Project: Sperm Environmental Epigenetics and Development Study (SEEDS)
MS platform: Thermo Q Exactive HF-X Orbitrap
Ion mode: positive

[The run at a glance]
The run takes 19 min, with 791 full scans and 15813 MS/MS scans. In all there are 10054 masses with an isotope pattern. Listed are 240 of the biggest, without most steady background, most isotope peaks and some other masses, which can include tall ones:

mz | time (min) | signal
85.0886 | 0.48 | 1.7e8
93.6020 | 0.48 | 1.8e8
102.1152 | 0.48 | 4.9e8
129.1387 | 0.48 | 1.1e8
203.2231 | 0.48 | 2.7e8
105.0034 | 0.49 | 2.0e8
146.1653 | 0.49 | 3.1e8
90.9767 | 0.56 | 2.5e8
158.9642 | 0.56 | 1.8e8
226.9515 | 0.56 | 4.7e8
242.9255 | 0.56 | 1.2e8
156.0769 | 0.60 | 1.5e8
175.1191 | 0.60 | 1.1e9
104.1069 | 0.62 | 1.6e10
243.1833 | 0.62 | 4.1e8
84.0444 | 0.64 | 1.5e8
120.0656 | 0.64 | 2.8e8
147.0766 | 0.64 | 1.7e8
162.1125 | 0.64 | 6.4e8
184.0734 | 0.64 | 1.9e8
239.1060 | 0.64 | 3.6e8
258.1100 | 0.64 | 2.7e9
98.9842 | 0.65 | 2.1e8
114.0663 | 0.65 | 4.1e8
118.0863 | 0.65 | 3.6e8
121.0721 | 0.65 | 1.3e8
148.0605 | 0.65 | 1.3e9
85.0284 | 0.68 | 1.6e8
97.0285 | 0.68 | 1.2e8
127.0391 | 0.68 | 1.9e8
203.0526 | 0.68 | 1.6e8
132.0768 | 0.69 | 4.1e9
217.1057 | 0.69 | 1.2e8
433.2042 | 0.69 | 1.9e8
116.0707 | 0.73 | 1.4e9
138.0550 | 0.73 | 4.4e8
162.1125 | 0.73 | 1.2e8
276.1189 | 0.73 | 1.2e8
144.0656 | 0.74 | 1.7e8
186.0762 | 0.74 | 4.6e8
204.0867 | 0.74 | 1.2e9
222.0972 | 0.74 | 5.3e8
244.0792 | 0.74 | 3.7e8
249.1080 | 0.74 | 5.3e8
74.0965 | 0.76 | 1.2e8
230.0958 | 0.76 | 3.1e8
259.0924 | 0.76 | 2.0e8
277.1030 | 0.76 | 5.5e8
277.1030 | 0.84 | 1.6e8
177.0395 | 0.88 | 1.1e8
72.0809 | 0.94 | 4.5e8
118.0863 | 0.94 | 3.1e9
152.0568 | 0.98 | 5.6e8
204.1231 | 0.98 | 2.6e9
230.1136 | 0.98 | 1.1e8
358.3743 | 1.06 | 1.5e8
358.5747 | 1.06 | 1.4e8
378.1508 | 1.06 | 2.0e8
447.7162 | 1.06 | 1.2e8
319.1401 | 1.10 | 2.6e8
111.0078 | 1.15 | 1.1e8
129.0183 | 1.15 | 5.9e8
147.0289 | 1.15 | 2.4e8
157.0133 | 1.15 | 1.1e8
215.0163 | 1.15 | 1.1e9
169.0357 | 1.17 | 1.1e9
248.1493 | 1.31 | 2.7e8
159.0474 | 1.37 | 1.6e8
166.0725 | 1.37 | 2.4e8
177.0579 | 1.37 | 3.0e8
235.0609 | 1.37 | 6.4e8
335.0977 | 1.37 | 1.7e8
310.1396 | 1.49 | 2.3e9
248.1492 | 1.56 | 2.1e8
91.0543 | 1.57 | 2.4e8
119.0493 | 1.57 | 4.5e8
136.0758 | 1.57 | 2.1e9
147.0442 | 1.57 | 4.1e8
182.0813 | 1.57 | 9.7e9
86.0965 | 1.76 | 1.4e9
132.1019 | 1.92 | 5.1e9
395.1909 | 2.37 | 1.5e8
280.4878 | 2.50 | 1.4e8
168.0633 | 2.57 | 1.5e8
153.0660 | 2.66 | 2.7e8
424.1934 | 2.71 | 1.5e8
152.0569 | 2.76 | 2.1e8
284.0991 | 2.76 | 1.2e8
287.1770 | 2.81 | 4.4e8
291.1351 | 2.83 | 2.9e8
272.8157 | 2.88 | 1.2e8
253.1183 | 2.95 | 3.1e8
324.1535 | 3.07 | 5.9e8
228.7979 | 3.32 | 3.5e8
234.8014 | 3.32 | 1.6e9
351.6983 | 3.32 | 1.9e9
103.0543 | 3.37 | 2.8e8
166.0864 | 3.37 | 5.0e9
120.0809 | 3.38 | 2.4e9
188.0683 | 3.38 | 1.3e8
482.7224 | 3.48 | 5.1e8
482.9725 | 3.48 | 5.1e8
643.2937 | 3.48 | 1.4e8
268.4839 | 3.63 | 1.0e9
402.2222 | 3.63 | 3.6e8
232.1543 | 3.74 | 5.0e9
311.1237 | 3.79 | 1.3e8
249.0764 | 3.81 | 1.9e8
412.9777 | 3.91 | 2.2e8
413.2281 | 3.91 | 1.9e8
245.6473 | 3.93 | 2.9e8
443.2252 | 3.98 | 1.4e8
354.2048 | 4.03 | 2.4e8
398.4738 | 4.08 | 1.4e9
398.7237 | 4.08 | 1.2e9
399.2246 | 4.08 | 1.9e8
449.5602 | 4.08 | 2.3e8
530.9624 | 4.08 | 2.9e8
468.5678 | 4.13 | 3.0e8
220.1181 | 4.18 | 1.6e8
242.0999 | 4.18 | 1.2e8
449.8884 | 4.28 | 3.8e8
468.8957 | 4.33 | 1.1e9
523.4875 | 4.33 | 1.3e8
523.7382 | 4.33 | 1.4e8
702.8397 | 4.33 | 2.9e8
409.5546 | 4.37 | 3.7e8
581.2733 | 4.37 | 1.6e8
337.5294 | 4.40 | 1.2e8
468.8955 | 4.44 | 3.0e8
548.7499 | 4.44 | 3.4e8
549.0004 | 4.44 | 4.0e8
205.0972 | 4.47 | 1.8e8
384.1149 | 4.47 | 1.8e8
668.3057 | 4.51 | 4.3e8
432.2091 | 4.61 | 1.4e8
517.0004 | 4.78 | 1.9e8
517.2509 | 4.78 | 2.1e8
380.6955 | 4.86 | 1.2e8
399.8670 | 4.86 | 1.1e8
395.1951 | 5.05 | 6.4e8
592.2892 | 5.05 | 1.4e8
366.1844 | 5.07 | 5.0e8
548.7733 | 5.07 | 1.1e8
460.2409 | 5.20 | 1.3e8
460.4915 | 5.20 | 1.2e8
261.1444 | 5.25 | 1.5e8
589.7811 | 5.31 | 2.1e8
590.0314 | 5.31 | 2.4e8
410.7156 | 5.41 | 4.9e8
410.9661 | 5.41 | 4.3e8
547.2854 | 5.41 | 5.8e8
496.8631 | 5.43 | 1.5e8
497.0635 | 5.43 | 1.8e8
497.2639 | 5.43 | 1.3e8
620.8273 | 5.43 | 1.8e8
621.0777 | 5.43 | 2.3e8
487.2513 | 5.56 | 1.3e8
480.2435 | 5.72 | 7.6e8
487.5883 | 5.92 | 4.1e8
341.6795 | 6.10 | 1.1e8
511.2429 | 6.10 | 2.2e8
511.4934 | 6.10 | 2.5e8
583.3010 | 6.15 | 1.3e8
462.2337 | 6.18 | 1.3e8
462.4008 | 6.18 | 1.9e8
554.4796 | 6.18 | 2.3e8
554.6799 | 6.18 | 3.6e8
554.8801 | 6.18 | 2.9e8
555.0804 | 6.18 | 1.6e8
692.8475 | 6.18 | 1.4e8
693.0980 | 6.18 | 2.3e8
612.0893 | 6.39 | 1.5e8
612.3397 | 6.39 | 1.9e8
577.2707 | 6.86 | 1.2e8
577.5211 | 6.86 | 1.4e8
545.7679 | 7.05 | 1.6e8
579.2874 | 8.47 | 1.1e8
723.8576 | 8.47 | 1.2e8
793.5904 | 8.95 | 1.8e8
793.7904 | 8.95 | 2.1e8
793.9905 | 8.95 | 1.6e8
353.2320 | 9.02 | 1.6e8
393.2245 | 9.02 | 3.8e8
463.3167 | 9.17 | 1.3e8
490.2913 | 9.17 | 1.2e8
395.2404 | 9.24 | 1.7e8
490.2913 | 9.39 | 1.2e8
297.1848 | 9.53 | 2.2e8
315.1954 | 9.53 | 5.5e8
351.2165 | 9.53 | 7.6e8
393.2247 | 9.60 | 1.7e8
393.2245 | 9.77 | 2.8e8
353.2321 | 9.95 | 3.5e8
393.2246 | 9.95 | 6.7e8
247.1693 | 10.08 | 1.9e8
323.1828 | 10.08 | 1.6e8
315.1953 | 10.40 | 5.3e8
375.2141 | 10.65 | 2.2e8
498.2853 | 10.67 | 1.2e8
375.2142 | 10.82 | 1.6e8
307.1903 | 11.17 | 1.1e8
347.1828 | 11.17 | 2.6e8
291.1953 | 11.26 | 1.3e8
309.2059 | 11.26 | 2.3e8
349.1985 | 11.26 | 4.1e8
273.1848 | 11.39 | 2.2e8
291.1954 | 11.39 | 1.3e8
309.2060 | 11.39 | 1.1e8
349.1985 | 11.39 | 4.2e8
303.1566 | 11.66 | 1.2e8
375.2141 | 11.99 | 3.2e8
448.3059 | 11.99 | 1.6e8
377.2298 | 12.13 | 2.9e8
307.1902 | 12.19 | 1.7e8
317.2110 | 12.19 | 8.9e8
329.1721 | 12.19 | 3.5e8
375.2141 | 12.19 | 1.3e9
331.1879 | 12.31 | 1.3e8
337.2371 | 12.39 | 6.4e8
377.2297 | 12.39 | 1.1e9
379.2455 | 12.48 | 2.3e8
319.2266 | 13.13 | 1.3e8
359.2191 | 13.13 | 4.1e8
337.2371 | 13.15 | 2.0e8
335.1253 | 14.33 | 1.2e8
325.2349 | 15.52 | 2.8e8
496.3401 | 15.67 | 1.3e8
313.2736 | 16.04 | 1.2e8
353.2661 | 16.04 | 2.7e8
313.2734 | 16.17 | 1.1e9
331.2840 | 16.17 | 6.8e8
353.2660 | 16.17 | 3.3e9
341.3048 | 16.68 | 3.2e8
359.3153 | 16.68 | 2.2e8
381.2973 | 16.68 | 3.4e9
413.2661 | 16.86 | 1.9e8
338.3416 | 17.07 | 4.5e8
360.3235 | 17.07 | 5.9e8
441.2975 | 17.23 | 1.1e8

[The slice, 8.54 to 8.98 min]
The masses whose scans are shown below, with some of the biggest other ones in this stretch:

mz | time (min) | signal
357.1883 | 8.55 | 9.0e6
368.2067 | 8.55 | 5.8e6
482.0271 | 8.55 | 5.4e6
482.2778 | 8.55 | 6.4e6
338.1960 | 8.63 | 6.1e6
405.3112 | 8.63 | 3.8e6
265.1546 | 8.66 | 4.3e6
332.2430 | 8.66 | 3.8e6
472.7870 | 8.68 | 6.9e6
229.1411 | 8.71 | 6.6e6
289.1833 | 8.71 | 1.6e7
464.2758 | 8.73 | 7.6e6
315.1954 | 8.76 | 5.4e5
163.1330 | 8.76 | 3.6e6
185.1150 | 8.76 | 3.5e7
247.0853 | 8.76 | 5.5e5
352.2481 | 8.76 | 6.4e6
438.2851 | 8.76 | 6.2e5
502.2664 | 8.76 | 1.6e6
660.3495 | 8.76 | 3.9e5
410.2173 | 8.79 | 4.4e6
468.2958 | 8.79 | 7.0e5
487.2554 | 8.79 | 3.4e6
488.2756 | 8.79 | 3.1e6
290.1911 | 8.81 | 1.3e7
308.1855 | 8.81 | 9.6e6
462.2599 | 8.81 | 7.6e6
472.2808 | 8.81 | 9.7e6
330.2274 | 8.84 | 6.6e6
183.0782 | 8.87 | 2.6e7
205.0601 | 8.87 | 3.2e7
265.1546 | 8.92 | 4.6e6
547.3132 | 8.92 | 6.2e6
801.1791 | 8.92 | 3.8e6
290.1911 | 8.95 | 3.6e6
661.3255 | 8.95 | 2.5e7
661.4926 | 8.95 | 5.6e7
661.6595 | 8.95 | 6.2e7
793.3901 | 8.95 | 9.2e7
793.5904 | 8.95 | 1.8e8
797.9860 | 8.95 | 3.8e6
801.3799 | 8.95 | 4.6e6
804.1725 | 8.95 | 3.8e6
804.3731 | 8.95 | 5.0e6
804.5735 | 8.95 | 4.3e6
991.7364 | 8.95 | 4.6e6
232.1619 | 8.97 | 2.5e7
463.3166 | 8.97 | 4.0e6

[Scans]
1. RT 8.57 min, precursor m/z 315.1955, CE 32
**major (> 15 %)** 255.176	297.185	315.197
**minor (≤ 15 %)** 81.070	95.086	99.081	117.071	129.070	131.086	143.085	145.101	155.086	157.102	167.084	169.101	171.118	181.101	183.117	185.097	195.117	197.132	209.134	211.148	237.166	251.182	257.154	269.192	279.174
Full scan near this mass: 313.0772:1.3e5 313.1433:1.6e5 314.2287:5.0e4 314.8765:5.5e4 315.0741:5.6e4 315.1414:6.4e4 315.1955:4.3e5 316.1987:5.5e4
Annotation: Ion formula C20H27O3+; adduct and structure open. Confidence 0.99.
Fragment ions:
81.070 = C6H9+
95.086 = C7H11+
99.081 = C6H11O+
117.071 = C9H9+ (C11H18O3 lost)
129.070 = C10H9+ (C10H18O3 lost)
131.086 = C10H11+ (C10H16O3 lost)
143.085 = C11H11+ (C9H16O3 lost)
145.101 = C11H13+ (C9H14O3 lost)
155.086 = C12H11+ (C8H16O3 lost)
157.102 = C12H13+ (C8H14O3 lost)
169.101 = C13H13+ (C7H14O3 lost)
171.118 = C13H15+ (C7H12O3 lost)
181.101 = C14H13+ (C6H14O3 lost)
183.117 = C14H15+ (C6H12O3 lost)
195.117 = C15H15+ (C5H12O3 lost)
197.132 = C15H17+ (C5H10O3 lost)
211.148 = C16H19+ (C4H8O3 lost)
257.154 = C17H21O2+ (C3H6O lost)
279.174 = C20H23O+ (2 H2O lost)
297.185 = C20H25O2+ (H2O lost)
315.197 = C20H27O3+ (precursor)

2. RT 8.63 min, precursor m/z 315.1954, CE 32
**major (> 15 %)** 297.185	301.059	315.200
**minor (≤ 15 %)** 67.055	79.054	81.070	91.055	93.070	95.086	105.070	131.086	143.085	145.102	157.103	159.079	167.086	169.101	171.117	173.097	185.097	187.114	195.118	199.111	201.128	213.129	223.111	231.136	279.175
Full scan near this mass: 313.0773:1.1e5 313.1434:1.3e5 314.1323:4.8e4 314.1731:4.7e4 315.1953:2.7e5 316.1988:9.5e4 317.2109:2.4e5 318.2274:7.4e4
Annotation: Neutral losses: H2O to 297.185, 2 H2O to 279.175. Low-mass fragments fit 171.117 C13H15+, 143.085 C11H11+, 105.070 C8H9+, 95.086 C7H11+, 93.070 C7H9+, 91.055 C7H7+, 81.070 C6H9+, 79.054 C6H7+, 67.055 C5H7+. No formula scored well. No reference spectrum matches.

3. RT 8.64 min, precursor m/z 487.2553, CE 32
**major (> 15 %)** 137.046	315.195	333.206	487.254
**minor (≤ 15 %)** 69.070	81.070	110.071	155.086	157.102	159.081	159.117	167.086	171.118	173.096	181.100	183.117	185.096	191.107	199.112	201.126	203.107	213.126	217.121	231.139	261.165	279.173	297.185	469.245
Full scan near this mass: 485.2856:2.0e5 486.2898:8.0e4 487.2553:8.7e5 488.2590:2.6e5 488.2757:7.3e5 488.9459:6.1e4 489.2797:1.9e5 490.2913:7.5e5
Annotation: Likely formula C25H34N4O6 ([M+H]+, ion C25H35N4O6+). This scan alone may not settle the call. Confidence 0.74.
Fragment ions:
137.046 = C5H5N4O+
185.096 = C13H13O+
231.139 = C15H19O2+
297.185 = C20H25O2+ (C5H10N4O4 lost)
315.195 = C20H27O3+ (C5H8N4O3 lost)
333.206 = C20H29O4+ (C5H6N4O2 lost)
469.245 = C25H33N4O5+ (H2O lost)
487.254 = C25H35N4O6+ (precursor)

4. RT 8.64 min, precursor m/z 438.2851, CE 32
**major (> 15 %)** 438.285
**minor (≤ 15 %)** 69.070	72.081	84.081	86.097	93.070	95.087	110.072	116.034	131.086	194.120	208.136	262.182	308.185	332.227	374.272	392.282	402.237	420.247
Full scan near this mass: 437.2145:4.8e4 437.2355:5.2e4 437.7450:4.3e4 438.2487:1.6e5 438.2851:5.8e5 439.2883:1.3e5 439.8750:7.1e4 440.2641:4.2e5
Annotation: Tentative composition C24H40NO6+.

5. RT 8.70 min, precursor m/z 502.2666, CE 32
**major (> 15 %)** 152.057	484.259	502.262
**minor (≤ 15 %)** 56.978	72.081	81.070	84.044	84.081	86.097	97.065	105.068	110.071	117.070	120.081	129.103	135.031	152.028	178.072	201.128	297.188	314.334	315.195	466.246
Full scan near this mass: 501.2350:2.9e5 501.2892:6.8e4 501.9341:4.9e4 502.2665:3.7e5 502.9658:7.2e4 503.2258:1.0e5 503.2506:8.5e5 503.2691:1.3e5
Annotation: Likely formula C25H35N5O6 ([M+H]+, ion C25H36N5O6+). Confidence 0.73.
Fragment ions:
72.081 = C4H10N+
84.081 = C5H10N+
86.097 = C5H12N+
110.071 = C5H8N3+
120.081 = C8H10N+
152.057 = C5H6N5O+
315.195 = C20H27O3+ (C5H9N5O3 lost)
466.246 = C25H32N5O4+ (2 H2O lost)
502.262 = C25H36N5O6+ (precursor)
Candidates for C25H35N5O6 [M+H]+, with the chance of each:
O=C(CCCC=CCC1C(=O)CC(O)C1C=CC(O)CCCCCO)Nc1nc2[nH]cnc2c(=O)[nH]1 (in silico): 16%
none of these: 84%

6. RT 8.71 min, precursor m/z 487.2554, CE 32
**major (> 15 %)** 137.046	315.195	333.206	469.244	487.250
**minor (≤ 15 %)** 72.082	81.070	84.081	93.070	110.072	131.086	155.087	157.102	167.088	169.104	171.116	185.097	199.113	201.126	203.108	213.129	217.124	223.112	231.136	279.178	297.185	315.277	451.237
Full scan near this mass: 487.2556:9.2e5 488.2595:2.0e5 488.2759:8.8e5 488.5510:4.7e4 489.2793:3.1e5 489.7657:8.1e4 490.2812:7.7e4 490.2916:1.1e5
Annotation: Likely formula C25H34N4O6 ([M+H]+, ion C25H35N4O6+). This scan alone may not settle the call. Confidence 0.75.
Fragment ions:
110.072 = C5H8N3+
137.046 = C5H5N4O+
185.097 = C13H13O+
297.185 = C20H25O2+ (C5H10N4O4 lost)
315.195 = C20H27O3+ (C5H8N4O3 lost)
333.206 = C20H29O4+ (C5H6N4O2 lost)
469.244 = C25H33N4O5+ (H2O lost)
487.250 = C25H35N4O6+ (precursor)

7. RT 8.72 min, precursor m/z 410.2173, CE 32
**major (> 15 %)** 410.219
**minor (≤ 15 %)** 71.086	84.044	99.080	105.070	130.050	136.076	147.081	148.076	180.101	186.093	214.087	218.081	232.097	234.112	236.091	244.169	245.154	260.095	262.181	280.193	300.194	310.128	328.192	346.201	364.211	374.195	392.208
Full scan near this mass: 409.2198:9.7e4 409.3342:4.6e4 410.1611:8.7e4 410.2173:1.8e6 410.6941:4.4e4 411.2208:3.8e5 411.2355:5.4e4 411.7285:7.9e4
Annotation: Likely formula C21H31NO7 ([M+H]+, ion C21H32NO7+). Confidence 0.82.
Fragment ions:
71.086 = C5H11+
84.044 = C4H6NO+
99.080 = C6H11O+
105.070 = C8H9+
130.050 = C5H8NO3+
136.076 = C8H10NO+
147.081 = C10H11O+
148.076 = C9H10NO+
180.101 = C10H14NO2+
214.087 = C13H12NO2+
218.081 = C12H12NO3+ (C9H20O4 lost)
232.097 = C13H14NO3+ (C8H18O4 lost)
236.091 = C12H14NO4+ (C9H18O3 lost)
245.154 = C16H21O2+ (C5H11NO5 lost)
262.181 = C16H24NO2+ (C5H8O5 lost)
310.128 = C15H20NO6+ (C6H12O lost)
328.192 = C20H26NO3+
346.201 = C20H28NO4+ (CH2O2 + H2O lost)
364.211 = C20H30NO5+ (CH2O2 lost)
392.208 = C21H30NO6+ (H2O lost)
410.219 = C21H32NO7+ (precursor)

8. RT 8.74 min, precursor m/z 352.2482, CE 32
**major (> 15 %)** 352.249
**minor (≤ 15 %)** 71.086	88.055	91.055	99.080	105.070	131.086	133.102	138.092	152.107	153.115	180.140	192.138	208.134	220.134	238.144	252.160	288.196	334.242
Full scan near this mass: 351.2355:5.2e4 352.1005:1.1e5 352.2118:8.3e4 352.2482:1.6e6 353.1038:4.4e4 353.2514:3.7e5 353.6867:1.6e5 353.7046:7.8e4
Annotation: Ion formula C20H34NO4+; adduct and structure open. Confidence 0.99.
Fragment ions:
71.086 = C5H11+
91.055 = C7H7+
99.080 = C6H11O+
105.070 = C8H9+
131.086 = C10H11+
133.102 = C10H13+
138.092 = C8H12NO+
152.107 = C9H14NO+
192.138 = C12H18NO+ (C8H16O3 lost)
208.134 = C12H18NO2+ (C8H16O2 lost)
220.134 = C13H18NO2+ (C7H16O2 lost)
238.144 = C13H20NO3+ (C7H14O lost)
252.160 = C14H22NO3+ (C6H12O lost)
288.196 = C18H26NO2+
352.249 = C20H34NO4+ (precursor)

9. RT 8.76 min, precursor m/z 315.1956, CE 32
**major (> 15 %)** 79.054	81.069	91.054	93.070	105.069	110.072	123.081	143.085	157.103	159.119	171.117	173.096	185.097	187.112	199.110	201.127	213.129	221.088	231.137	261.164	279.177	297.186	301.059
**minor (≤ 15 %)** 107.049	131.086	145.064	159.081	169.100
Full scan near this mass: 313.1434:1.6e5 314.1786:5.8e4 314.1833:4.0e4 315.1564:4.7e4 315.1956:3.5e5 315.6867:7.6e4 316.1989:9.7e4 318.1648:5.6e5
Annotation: Neutral losses: H2O to 297.186, 3 H2O to 261.164. Low-mass fragments fit 171.117 C13H15+, 143.085 C11H11+, 123.081 C8H11O+, 110.072 C5H8N3+, 93.070 C7H9+, 91.054 C7H7+, 79.054 C6H7+. No formula scored well. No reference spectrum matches.

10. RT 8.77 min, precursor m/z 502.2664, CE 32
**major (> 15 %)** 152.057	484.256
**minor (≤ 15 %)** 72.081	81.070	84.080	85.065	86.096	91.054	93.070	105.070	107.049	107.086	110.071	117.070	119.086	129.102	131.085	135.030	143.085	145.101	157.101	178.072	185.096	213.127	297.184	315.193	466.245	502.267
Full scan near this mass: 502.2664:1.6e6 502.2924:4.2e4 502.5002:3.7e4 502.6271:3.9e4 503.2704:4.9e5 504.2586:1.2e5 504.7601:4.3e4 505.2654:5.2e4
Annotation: Likely formula C25H35N5O6 ([M+H]+, ion C25H36N5O6+). Confidence 0.74.
Fragment ions:
152.057 = C5H6N5O+
466.245 = C25H32N5O4+ (2 H2O lost)
484.256 = C25H34N5O5+ (H2O lost)
502.267 = C25H36N5O6+ (precursor)
Candidates for C25H35N5O6 [M+H]+, with the chance of each:
O=C(CCCC=CCC1C(=O)CC(O)C1C=CC(O)CCCCCO)Nc1nc2[nH]cnc2c(=O)[nH]1 (in silico): 16%
none of these: 84%

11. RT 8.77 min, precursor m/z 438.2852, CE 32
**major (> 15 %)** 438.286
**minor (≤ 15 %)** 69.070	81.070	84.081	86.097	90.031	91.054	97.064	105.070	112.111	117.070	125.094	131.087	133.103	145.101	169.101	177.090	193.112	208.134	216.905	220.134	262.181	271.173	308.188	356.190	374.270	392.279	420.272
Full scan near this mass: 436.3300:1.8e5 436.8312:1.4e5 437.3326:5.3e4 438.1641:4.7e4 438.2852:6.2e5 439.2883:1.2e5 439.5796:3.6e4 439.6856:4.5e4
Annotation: Ion formula C24H40NO6+; adduct and structure open. Confidence 0.97.
Fragment ions:
69.070 = C5H9+
81.070 = C6H9+
84.081 = C5H10N+
86.097 = C5H12N+
91.054 = C7H7+
105.070 = C8H9+
117.070 = C9H9+
145.101 = C11H13+
169.101 = C13H13+
177.090 = C11H13O2+
208.134 = C12H18NO2+
220.134 = C13H18NO2+
262.181 = C16H24NO2+ (C8H16O4 lost)
374.270 = C23H36NO3+ (CH2O2 + H2O lost)
392.279 = C23H38NO4+ (CH2O2 lost)
438.286 = C24H40NO6+ (precursor)

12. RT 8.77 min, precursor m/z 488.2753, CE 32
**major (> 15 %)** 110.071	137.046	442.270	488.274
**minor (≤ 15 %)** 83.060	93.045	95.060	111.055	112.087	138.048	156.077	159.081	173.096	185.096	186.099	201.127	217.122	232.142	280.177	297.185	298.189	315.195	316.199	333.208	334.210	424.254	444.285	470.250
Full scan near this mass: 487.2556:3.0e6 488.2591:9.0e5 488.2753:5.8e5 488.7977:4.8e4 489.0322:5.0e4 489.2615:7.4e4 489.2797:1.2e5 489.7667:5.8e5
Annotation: Neutral losses: CH2O2 to 442.270. Low-mass fragments fit 156.077 C6H10N3O2+, 137.046 C5H5N4O+, 112.087 C5H10N3+, 110.071 C5H8N3+, 95.060 C5H7N2+, 83.060 C4H7N2+. No formula scored well. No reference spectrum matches. The spectrum may be mixed.

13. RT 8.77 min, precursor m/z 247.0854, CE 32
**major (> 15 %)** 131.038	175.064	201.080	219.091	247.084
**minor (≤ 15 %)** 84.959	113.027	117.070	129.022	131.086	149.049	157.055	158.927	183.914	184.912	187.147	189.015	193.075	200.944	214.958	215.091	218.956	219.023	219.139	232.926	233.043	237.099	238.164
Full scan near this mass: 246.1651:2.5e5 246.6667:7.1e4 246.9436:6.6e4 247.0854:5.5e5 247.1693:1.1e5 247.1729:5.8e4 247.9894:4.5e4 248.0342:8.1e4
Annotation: Neutral losses: CO to 219.091, CH2O2 to 201.080. No formula scored well. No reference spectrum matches.

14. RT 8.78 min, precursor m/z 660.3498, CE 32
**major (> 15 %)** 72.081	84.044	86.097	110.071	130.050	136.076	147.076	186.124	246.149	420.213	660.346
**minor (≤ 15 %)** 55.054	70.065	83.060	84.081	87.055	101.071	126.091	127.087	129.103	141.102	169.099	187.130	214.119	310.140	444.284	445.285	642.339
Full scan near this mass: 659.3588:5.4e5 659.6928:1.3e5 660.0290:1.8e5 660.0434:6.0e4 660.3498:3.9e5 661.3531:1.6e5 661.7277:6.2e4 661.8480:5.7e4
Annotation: Ranked ion formulas (unconfirmed): C34H50N3O10+, score 0.54. The first would be C34H49N3O10 as [M+H]+. If C34H50N3O10+: assigned ions: 642.339 C34H48N3O9+, 445.285 C29H37N2O2+, 420.213 C21H30N3O6+, 310.140 C14H20N3O5+, 246.149 C15H20NO2+, 214.119 C9H16N3O3+, 186.124 C8H16N3O2+, 147.076 C5H11N2O3+, 141.102 C7H13N2O+, 136.076 C8H10NO+, 130.050 C5H8NO3+, 129.103 C6H13N2O+, 127.087 C6H11N2O+, 126.091 C7H12NO+, 110.071 C5H8N3+, 101.071 C4H9N2O+, 87.055 C3H7N2O+, 86.097 C5H12N+, 84.081 C5H10N+, 84.044 C4H6NO+, 83.060 C4H7N2+, 72.081 C4H10N+, 70.065 C4H8N+, 55.054 C4H7+. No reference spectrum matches. The spectrum may be mixed.

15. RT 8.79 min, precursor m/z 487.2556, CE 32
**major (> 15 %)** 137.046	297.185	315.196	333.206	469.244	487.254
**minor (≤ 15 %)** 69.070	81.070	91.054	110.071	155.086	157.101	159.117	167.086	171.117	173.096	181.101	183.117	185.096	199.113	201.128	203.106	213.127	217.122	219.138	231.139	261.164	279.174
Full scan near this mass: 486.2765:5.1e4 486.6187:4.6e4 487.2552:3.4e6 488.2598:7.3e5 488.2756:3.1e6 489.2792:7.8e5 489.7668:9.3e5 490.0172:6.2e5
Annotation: Likely formula C25H34N4O6 ([M+H]+, ion C25H35N4O6+). This scan alone may not settle the call. Confidence 0.75.
Fragment ions:
137.046 = C5H5N4O+
185.096 = C13H13O+
201.128 = C14H17O+
213.127 = C15H17O+
217.122 = C14H17O2+
231.139 = C15H19O2+
279.174 = C20H23O+
297.185 = C20H25O2+ (C5H10N4O4 lost)
315.196 = C20H27O3+ (C5H8N4O3 lost)
333.206 = C20H29O4+ (C5H6N4O2 lost)
469.244 = C25H33N4O5+ (H2O lost)
487.254 = C25H35N4O6+ (precursor)

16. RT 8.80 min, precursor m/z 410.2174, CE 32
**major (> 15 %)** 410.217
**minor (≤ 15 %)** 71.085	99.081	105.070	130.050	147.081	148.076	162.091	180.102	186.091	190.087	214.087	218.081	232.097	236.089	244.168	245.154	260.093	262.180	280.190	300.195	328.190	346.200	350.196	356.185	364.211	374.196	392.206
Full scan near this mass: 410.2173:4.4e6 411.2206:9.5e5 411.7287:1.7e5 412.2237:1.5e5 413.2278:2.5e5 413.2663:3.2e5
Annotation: Likely formula C21H31NO7 ([M+H]+, ion C21H32NO7+). Confidence 0.82.
Fragment ions:
71.085 = C5H11+
99.081 = C6H11O+
105.070 = C8H9+
130.050 = C5H8NO3+
147.081 = C10H11O+
148.076 = C9H10NO+
162.091 = C10H12NO+
180.102 = C10H14NO2+
186.091 = C12H12NO+
190.087 = C11H12NO2+
214.087 = C13H12NO2+
218.081 = C12H12NO3+ (C9H20O4 lost)
232.097 = C13H14NO3+ (C8H18O4 lost)
245.154 = C16H21O2+ (C5H11NO5 lost)
262.180 = C16H24NO2+ (C5H8O5 lost)
280.190 = C16H26NO3+ (C5H6O4 lost)
300.195 = C19H26NO2+ (C2H6O5 lost)
328.190 = C20H26NO3+
350.196 = C19H28NO5+ (C2H4O2 lost)
356.185 = C21H26NO4+ (3 H2O lost)
364.211 = C20H30NO5+ (CH2O2 lost)
374.196 = C21H28NO5+ (2 H2O lost)
392.206 = C21H30NO6+ (H2O lost)
410.217 = C21H32NO7+ (precursor)

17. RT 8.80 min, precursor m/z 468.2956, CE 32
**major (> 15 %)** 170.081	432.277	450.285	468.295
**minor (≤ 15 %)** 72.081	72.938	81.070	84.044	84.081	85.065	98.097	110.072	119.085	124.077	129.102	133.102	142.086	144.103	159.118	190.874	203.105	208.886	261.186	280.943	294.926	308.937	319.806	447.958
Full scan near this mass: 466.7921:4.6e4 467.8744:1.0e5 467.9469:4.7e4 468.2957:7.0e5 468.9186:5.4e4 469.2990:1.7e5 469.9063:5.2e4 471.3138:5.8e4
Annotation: Ion formula C25H42NO7+; adduct and structure open. Confidence 0.97.
Fragment ions:
72.081 = C4H10N+
81.070 = C6H9+
84.044 = C4H6NO+
84.081 = C5H10N+
85.065 = C5H9O+
98.097 = C6H12N+
119.085 = C9H11+
124.077 = C7H10NO+
142.086 = C7H12NO2+
144.103 = C7H14NO2+
170.081 = C8H12NO3+
261.186 = C17H25O2+
450.285 = C25H40NO6+ (H2O lost)
468.295 = C25H42NO7+ (precursor)

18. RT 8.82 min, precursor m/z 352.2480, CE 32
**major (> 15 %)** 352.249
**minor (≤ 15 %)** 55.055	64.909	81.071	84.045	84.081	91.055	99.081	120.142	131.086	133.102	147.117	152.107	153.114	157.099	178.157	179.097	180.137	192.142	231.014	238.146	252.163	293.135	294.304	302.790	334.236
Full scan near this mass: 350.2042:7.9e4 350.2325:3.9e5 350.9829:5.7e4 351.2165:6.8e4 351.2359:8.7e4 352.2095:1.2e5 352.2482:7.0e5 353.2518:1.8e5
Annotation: Ion formula C20H34NO4+; adduct and structure open. This scan alone may not settle the call.

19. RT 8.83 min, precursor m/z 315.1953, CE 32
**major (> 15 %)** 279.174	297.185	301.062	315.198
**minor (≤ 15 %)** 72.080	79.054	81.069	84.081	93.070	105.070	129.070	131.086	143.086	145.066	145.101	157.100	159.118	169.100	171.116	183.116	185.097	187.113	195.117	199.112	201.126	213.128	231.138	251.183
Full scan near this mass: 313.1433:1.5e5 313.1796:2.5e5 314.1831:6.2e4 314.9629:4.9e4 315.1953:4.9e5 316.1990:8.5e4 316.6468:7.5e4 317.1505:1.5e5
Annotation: Neutral losses: H2O to 297.185, 2 H2O to 279.174. Low-mass fragments fit 145.101 C11H13+, 131.086 C10H11+, 129.070 C10H9+, 105.070 C8H9+, 93.070 C7H9+, 84.081 C5H10N+, 81.069 C6H9+, 79.054 C6H7+, 72.080 C4H10N+. No formula scored well. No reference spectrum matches.

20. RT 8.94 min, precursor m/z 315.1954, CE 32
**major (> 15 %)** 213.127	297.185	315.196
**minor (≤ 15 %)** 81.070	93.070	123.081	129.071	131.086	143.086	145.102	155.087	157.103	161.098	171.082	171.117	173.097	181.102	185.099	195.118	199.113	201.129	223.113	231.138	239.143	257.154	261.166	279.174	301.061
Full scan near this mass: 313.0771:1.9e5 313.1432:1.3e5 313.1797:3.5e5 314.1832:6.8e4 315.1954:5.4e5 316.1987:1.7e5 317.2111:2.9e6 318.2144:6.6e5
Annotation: Ion formula C20H27O3+; adduct and structure open. Confidence 1.00.
Fragment ions:
81.070 = C6H9+
93.070 = C7H9+
123.081 = C8H11O+ (C12H16O2 lost)
129.071 = C10H9+ (C10H18O3 lost)
131.086 = C10H11+ (C10H16O3 lost)
143.086 = C11H11+ (C9H16O3 lost)
145.102 = C11H13+ (C9H14O3 lost)
171.117 = C13H15+ (C7H12O3 lost)
173.097 = C12H13O+ (C8H14O2 lost)
195.118 = C15H15+ (C5H12O3 lost)
213.127 = C15H17O+ (C5H10O2 lost)
231.138 = C15H19O2+ (C5H8O lost)
239.143 = C17H19O+ (C3H8O2 lost)
257.154 = C17H21O2+ (C3H6O lost)
279.174 = C20H23O+ (2 H2O lost)
297.185 = C20H25O2+ (H2O lost)
315.196 = C20H27O3+ (precursor)
Candidates for C20H28O4 [M+H-H2O]+, with the chance of each:
PGB3 (LMFA03010141), CCC=CCC(O)C=CC1=C(CC=CCCCC(=O)O)C(=O)CC1: 15%
none of these: 85%

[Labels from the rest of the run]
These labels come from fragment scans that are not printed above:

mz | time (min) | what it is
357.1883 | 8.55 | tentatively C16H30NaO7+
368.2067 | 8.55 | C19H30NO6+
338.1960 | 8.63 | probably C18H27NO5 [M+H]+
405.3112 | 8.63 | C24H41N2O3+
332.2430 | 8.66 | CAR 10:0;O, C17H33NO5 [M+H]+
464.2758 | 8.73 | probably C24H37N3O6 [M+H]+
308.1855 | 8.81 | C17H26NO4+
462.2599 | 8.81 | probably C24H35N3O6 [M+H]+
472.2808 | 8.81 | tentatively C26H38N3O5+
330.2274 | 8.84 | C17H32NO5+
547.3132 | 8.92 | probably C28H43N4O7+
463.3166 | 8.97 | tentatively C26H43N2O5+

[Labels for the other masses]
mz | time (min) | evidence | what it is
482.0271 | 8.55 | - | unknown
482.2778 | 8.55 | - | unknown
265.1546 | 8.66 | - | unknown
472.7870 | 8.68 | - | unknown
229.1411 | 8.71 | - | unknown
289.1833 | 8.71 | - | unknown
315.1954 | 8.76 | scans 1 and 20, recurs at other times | C20H27O3+ (perhaps background, or a peak's tail)
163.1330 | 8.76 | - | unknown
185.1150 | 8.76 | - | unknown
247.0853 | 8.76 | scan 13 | unknown
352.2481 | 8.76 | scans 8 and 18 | C20H34NO4+
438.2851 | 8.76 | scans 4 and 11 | tentatively C24H40NO6+
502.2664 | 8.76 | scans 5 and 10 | probably C25H35N5O6 [M+H]+
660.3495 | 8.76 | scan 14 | unknown
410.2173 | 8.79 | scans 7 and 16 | probably C21H31NO7 [M+H]+
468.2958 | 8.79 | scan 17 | C25H42NO7+
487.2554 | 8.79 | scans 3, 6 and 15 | probably C25H34N4O6 [M+H]+
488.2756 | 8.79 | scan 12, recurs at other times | unknown (perhaps background, or a peak's tail)
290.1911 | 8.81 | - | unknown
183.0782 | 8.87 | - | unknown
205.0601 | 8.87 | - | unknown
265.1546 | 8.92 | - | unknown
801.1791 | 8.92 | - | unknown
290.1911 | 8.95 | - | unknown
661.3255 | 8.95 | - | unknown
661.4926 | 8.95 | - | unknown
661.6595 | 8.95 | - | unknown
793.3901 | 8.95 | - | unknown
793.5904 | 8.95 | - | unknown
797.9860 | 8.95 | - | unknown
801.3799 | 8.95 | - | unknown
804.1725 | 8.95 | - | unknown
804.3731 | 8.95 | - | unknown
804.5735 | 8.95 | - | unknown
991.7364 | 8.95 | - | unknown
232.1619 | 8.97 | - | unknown